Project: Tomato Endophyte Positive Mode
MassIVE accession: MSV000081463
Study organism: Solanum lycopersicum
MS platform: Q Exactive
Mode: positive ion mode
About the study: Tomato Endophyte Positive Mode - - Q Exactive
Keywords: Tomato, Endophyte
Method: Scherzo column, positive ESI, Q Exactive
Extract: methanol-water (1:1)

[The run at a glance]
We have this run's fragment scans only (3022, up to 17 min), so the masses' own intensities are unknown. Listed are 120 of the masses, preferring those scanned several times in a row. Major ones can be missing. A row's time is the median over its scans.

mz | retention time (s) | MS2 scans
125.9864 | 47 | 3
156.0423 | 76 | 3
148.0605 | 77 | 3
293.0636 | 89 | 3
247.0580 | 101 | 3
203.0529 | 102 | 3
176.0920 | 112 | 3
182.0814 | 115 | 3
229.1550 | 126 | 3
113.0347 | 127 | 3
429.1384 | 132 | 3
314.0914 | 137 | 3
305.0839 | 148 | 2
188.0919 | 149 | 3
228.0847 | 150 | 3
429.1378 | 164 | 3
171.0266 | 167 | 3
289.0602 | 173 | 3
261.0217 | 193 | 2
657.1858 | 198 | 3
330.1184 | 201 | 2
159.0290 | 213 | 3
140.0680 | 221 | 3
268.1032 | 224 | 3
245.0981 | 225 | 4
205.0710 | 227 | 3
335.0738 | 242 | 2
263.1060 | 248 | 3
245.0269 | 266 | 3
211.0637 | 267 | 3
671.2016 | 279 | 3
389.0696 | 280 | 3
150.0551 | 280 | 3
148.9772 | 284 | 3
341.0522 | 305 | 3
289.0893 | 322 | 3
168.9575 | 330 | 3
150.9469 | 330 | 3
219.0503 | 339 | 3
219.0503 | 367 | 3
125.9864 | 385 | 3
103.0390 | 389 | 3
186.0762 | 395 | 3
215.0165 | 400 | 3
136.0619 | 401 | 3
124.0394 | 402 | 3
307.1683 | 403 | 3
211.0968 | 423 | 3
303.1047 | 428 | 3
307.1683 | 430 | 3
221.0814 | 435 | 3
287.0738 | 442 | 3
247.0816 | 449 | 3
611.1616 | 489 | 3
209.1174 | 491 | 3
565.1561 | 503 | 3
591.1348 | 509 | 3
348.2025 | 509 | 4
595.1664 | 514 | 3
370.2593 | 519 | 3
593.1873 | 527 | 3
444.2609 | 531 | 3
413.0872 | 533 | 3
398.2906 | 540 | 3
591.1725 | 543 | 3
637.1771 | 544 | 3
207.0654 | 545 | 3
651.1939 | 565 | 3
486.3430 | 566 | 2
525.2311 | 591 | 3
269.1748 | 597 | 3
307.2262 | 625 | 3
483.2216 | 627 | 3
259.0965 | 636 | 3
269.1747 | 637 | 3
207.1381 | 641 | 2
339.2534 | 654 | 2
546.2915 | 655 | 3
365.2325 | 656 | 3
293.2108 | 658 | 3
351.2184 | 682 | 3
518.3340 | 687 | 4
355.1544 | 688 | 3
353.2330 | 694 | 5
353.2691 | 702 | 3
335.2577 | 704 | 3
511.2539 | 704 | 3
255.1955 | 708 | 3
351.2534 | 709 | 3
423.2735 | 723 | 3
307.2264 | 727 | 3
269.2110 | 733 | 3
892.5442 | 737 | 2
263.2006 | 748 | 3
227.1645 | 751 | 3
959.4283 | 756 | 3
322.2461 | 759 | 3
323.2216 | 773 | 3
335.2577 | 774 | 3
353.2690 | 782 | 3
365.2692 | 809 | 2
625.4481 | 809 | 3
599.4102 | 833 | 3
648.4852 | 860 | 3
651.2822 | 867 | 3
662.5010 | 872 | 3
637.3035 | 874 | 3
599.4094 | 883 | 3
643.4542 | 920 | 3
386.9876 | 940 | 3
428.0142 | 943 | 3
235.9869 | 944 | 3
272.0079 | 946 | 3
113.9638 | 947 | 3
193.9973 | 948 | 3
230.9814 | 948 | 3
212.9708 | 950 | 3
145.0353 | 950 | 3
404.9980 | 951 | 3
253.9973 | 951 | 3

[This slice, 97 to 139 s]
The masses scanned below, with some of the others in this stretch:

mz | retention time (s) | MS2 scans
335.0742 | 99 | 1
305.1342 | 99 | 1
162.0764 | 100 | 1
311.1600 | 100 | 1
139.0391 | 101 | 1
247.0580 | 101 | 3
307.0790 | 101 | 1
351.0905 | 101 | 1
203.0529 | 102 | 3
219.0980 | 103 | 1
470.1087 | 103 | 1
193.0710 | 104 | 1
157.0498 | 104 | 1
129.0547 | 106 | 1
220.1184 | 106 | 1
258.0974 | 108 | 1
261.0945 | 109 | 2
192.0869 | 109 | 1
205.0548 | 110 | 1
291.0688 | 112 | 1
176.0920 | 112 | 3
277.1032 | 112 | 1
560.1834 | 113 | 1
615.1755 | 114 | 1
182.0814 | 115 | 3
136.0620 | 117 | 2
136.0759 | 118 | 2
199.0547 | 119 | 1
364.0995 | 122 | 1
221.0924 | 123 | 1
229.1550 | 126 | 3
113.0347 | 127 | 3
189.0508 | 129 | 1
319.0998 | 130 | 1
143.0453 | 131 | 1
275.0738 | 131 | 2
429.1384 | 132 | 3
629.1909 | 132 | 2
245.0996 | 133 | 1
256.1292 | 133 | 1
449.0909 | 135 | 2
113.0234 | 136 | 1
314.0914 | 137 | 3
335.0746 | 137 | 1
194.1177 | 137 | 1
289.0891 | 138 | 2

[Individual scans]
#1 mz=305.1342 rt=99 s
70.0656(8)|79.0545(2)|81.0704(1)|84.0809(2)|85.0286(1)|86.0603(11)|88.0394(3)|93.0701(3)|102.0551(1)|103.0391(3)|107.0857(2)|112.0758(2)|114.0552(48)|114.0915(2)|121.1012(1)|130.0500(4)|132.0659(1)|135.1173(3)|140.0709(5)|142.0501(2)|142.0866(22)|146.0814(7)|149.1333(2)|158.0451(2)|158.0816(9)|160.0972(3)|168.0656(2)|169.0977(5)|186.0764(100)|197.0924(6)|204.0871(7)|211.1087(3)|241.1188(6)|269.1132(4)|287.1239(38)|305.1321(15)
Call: Assigned product ions: 186.0764 C8H12NO4+, 114.0552 C5H8NO2+. Deoxymugineic acid (DMA), C12H20N2O7, [M+H]+, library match (level 2). SMILES O=C(O)C(O)CCNC(CCN1CCC1C(=O)O)C(=O)O

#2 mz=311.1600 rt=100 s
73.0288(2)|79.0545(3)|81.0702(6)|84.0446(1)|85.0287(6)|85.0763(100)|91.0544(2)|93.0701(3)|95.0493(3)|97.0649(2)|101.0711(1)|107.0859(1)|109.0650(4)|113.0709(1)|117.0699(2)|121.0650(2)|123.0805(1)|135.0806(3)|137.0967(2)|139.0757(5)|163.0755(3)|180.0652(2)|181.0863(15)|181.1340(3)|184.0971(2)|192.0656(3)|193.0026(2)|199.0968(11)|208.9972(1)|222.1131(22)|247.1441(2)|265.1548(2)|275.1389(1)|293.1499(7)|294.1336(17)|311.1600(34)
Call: Fragments: 294.1336 C15H20NO5+, 222.1131 C12H16NO3+, 181.0863 C10H13O3+, 85.0763 C4H9N2+. Tentative composition C15H23N2O5+.

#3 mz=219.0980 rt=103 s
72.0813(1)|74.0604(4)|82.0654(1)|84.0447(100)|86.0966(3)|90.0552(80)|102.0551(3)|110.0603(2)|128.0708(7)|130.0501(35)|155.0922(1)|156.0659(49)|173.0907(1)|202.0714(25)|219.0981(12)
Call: Fragment formulas: 156.0659 C7H10NO3+, 90.0552 C3H8NO2+, 84.0447 C4H6NO+. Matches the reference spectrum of Gamma-Glutamylalanine. Formula C8H14N2O5, ion [M+H]+, structure CC(NC(=O)CCC(N)C(=O)O)C(=O)O. A positional isomer or stereoisomer could give the same spectrum. Belongs to Organic acids and derivatives > Carboxylic acids and derivatives.

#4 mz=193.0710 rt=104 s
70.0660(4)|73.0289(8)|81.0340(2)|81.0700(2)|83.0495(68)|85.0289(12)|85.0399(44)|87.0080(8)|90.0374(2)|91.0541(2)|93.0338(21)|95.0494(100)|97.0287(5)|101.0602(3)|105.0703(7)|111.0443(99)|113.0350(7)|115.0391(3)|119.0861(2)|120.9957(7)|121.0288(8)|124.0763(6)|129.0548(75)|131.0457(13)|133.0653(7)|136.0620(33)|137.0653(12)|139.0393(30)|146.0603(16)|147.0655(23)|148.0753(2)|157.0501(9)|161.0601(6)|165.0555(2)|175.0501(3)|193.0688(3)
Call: Fragment formulas: 129.0548 C6H9O3+, 111.0443 C6H7O2+, 95.0494 C6H7O+. Level 3: C7H12O6 | [M+H]+ | Quinic acid or isomer | O=C(O)C1(O)CC(O)C(O)C(O)C1

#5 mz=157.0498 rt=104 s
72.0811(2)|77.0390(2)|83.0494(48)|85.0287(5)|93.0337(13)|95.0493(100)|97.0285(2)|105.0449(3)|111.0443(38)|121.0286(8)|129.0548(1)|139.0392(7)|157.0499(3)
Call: Appears at about the same time as scan 4, and the two masses fit one molecule, C7H12O6, as [M+H]+ there and [M+H-2H2O]+ here. The ion is then C7H9O4+.

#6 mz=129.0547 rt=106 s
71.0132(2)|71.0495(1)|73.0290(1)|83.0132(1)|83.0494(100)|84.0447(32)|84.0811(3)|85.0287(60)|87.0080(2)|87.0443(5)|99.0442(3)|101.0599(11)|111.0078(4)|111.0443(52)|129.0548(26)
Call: Fragments: 85.0287 C4H5O2+, 83.0494 C5H7O+. Composition C6H9O3+; not identified further.
Ranked candidates for C6H10O4 [M+H-H2O]+: 0.04 Isosorbide, OC1COC2C(O)COC12; 0.04 Glucal, OCC1OC=CC(O)C1O; 0.04 Dianhydrogalactitol, OC(C1CO1)C(O)C1CO1; 0.04 2,6-dioxabicyclo[3.2.1]octane-4,8-diol, OC1COC2COC1C2O; 0.84 not listed

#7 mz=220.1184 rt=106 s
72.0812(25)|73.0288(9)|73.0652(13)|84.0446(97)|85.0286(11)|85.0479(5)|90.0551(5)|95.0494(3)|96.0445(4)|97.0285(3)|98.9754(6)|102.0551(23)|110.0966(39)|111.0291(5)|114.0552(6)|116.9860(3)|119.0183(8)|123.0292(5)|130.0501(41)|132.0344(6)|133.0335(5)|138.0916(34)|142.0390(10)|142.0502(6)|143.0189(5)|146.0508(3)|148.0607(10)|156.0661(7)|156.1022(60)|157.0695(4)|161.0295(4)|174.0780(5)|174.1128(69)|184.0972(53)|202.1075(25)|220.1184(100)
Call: Fragment formulas: 174.1128 C8H16NO3+, 84.0446 C4H6NO+. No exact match. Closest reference: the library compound, CC(CO)NC(CCC(=O)O)C(=O)O ([M+H]+ 206.1023), shifted by +14.0157 (+CH2). So [M+H]+ of C9H17NO5. The formula is firmer than the structure.

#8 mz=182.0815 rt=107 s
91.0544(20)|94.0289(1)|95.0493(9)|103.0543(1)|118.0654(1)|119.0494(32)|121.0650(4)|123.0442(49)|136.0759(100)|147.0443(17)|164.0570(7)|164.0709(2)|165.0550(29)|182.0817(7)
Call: Peaks explained: 136.0759 C8H10NO+, 123.0442 C7H7O2+, 119.0494 C8H7O+. Composition C9H12NO3+; not identified further. Likely class: Carboxylic acids and derivatives.

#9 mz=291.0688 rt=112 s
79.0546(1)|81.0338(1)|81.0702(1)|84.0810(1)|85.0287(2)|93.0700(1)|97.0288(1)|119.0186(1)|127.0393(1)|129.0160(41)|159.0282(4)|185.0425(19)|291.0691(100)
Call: Fragments: 185.0425 C6H10NaO5+, 159.0282 C6H7O5+, 129.0160 C3H6NaO4+. Ion C9H16NaO9+, likely [M+Na]+ of C9H16O9; structure open.
Ranked candidates for C9H16O9 [M+Na]+: 0.16 2-(beta-mannosyl)-glyceric acid, O=C(O)C(CO)OC1OC(CO)C(O)C(O)C1O; 0.04 beta-mannosylglycerate, O=C(OC1OC(CO)C(O)C(O)C1O)C(O)CO; 0.80 not listed

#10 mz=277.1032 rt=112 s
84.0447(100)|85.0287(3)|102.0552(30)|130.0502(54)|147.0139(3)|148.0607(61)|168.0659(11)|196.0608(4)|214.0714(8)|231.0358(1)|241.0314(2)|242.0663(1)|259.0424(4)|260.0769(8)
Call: [M+H]+ of .gamma.-Glutamyl-L-glutamic Acid (C10H16N2O7); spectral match. NC(CCC(=O)NC(CCC(=O)O)C(=O)O)C(=O)O

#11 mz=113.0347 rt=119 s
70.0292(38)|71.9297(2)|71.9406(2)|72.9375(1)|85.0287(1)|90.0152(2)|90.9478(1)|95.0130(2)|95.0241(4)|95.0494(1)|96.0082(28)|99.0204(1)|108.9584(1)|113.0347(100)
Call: Neutral losses: H3N (ammonia) to 96.0082, H2O (water) to 95.0241. Level 2: Uracil | C4H4N2O2 | [M+H]+ | O=c1cc[nH]c(=O)[nH]1 Isomers are not excluded.

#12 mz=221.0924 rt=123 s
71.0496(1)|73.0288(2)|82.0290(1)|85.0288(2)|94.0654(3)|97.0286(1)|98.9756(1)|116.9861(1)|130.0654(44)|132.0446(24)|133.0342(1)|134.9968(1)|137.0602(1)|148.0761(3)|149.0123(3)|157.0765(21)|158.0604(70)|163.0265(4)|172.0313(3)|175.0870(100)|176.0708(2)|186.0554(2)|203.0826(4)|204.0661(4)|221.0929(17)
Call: Assigned ions: 175.0870 C10H11N2O+, 158.0604 C10H8NO+, 130.0654 C9H8N+. Ion C11H13N2O3+, likely [M+H]+ of C11H12N2O3; structure open. Likely class: Indoles and derivatives.
Ranked candidates for C11H12N2O3 [M+H]+: 0.38 Oxindolylalanine, NC(CC1C(=O)Nc2ccccc21)C(=O)O; 0.04 O=C(O)C1CC2c3ccccc3NOC2N1; 0.04 2-(3-amino-2-oxo-3,4-dihydro-1H-quinolin-4-yl)acetic acid, NC1C(=O)Nc2ccccc2C1CC(=O)O; 0.03 O=C(O)C1CC2(O)c3ccccc3NC2N1; 0.51 not listed

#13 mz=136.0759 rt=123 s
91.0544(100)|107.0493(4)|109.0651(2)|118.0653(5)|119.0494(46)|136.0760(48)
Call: Peaks explained: 119.0494 C8H7O+, 118.0653 C8H8N+, 91.0544 C7H7+. Composition C8H10NO+; not identified further. Possibly formed in the source.

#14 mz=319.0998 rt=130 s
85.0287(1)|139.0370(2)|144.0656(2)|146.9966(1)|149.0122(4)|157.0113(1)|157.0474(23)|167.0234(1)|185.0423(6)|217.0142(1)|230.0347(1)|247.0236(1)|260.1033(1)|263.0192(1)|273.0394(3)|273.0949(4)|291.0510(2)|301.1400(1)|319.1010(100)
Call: Fragment formulas: 273.0949 C10H18NaO7+, 185.0423 C6H10NaO5+, 157.0474 C5H10NaO4+, 139.0370 C5H8NaO3+. Ion C11H20NaO9+, likely [M+Na]+ of C11H20O9; structure open.

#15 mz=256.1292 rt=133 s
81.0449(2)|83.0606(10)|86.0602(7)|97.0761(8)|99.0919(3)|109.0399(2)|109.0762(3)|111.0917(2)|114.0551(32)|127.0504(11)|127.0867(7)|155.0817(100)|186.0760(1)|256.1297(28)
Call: Composition C11H18N3O4+; not identified further. Likely class: Carboxylic acids and derivatives.

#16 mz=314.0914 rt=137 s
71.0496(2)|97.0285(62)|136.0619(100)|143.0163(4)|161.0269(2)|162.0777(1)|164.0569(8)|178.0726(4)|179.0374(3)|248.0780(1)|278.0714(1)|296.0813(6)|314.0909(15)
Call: Assigned ions: 136.0619 C5H6N5+, 97.0285 C5H5O2+. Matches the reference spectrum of 5'-Deoxy-5'-(methylsulfinyl)adenosine. Formula C11H15N5O4S, ion [M+H]+, structure OC1C(CS(C)=O)OC(n2cnc3c(N)ncnc32)C1O.

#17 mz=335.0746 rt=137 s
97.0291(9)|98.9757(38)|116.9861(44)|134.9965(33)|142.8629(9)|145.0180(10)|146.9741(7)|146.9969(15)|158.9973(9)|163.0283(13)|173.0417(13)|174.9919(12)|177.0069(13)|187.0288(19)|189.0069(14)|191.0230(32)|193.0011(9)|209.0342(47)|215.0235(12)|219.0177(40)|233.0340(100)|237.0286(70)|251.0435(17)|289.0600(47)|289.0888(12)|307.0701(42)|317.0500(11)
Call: Likely metal adduct ion.

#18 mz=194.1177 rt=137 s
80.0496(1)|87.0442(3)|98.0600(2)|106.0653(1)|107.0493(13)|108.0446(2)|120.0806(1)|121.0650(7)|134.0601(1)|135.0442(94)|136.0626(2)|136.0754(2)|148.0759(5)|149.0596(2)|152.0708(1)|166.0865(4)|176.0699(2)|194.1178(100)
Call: Fragment formulas: 135.0442 C8H7O2+, 107.0493 C7H7O+. Composition C11H16NO2+; not identified further.

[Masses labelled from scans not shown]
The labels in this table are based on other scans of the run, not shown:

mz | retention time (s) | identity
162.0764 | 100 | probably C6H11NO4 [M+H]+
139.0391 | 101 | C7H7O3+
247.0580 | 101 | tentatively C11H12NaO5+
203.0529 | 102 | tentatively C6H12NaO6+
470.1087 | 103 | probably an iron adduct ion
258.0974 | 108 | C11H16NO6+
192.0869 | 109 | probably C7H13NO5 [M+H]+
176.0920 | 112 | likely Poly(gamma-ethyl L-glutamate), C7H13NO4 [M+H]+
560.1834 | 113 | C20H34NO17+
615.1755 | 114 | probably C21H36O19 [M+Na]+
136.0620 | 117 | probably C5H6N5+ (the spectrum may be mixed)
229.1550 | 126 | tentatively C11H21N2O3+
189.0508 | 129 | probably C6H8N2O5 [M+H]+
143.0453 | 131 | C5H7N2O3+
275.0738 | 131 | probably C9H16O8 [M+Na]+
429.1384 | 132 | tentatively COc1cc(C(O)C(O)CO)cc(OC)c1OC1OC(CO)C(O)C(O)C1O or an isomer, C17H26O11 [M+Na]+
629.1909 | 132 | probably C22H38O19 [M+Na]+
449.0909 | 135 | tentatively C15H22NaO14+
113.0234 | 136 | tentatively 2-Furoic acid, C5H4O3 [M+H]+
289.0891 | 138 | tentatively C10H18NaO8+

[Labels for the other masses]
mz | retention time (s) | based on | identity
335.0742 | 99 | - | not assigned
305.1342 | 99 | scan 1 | putatively Deoxymugineic acid (DMA), C12H20N2O7 [M+H]+
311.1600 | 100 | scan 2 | tentatively C15H23N2O5+
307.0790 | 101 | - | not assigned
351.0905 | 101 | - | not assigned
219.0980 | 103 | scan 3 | putatively Gamma-Glutamylalanine, C8H14N2O5 [M+H]+
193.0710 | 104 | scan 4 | tentatively Quinic acid or an isomer, C7H12O6 [M+H]+
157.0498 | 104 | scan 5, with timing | probably [M+H-2H2O]+ of the molecule that gives 193.0710 (tentatively Quinic acid or an isomer)
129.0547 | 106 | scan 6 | C6H9O3+
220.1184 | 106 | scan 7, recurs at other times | probably C9H17NO5 [M+H]+ (perhaps background, or a peak's tail)
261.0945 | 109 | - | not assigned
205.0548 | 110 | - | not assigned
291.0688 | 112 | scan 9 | probably C9H16O9 [M+Na]+
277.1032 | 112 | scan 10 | putatively .gamma.-Glutamyl-L-glutamic Acid, C10H16N2O7 [M+H]+
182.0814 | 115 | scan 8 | C9H12NO3+
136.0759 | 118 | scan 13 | C8H10NO+
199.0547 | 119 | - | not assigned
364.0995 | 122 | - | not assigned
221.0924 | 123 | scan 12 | probably C11H12N2O3 [M+H]+
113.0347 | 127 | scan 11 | putatively Uracil, C4H4N2O2 [M+H]+
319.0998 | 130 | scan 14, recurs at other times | probably C11H20O9 [M+Na]+ (perhaps background, or a peak's tail)
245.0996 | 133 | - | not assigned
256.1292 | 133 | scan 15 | C11H18N3O4+
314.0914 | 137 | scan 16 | putatively 5'-Deoxy-5'-(methylsulfinyl)adenosine, C11H15N5O4S [M+H]+
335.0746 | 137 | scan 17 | probably a metal adduct ion
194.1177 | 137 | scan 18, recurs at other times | C11H16NO2+ (perhaps background, or a peak's tail)

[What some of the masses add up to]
- At 104 s, 2 masses probably come from one molecule, tentatively Quinic acid or an isomer (C7H12O6): 193.0710 [M+H]+ and 157.0498 [M+H-2H2O]+.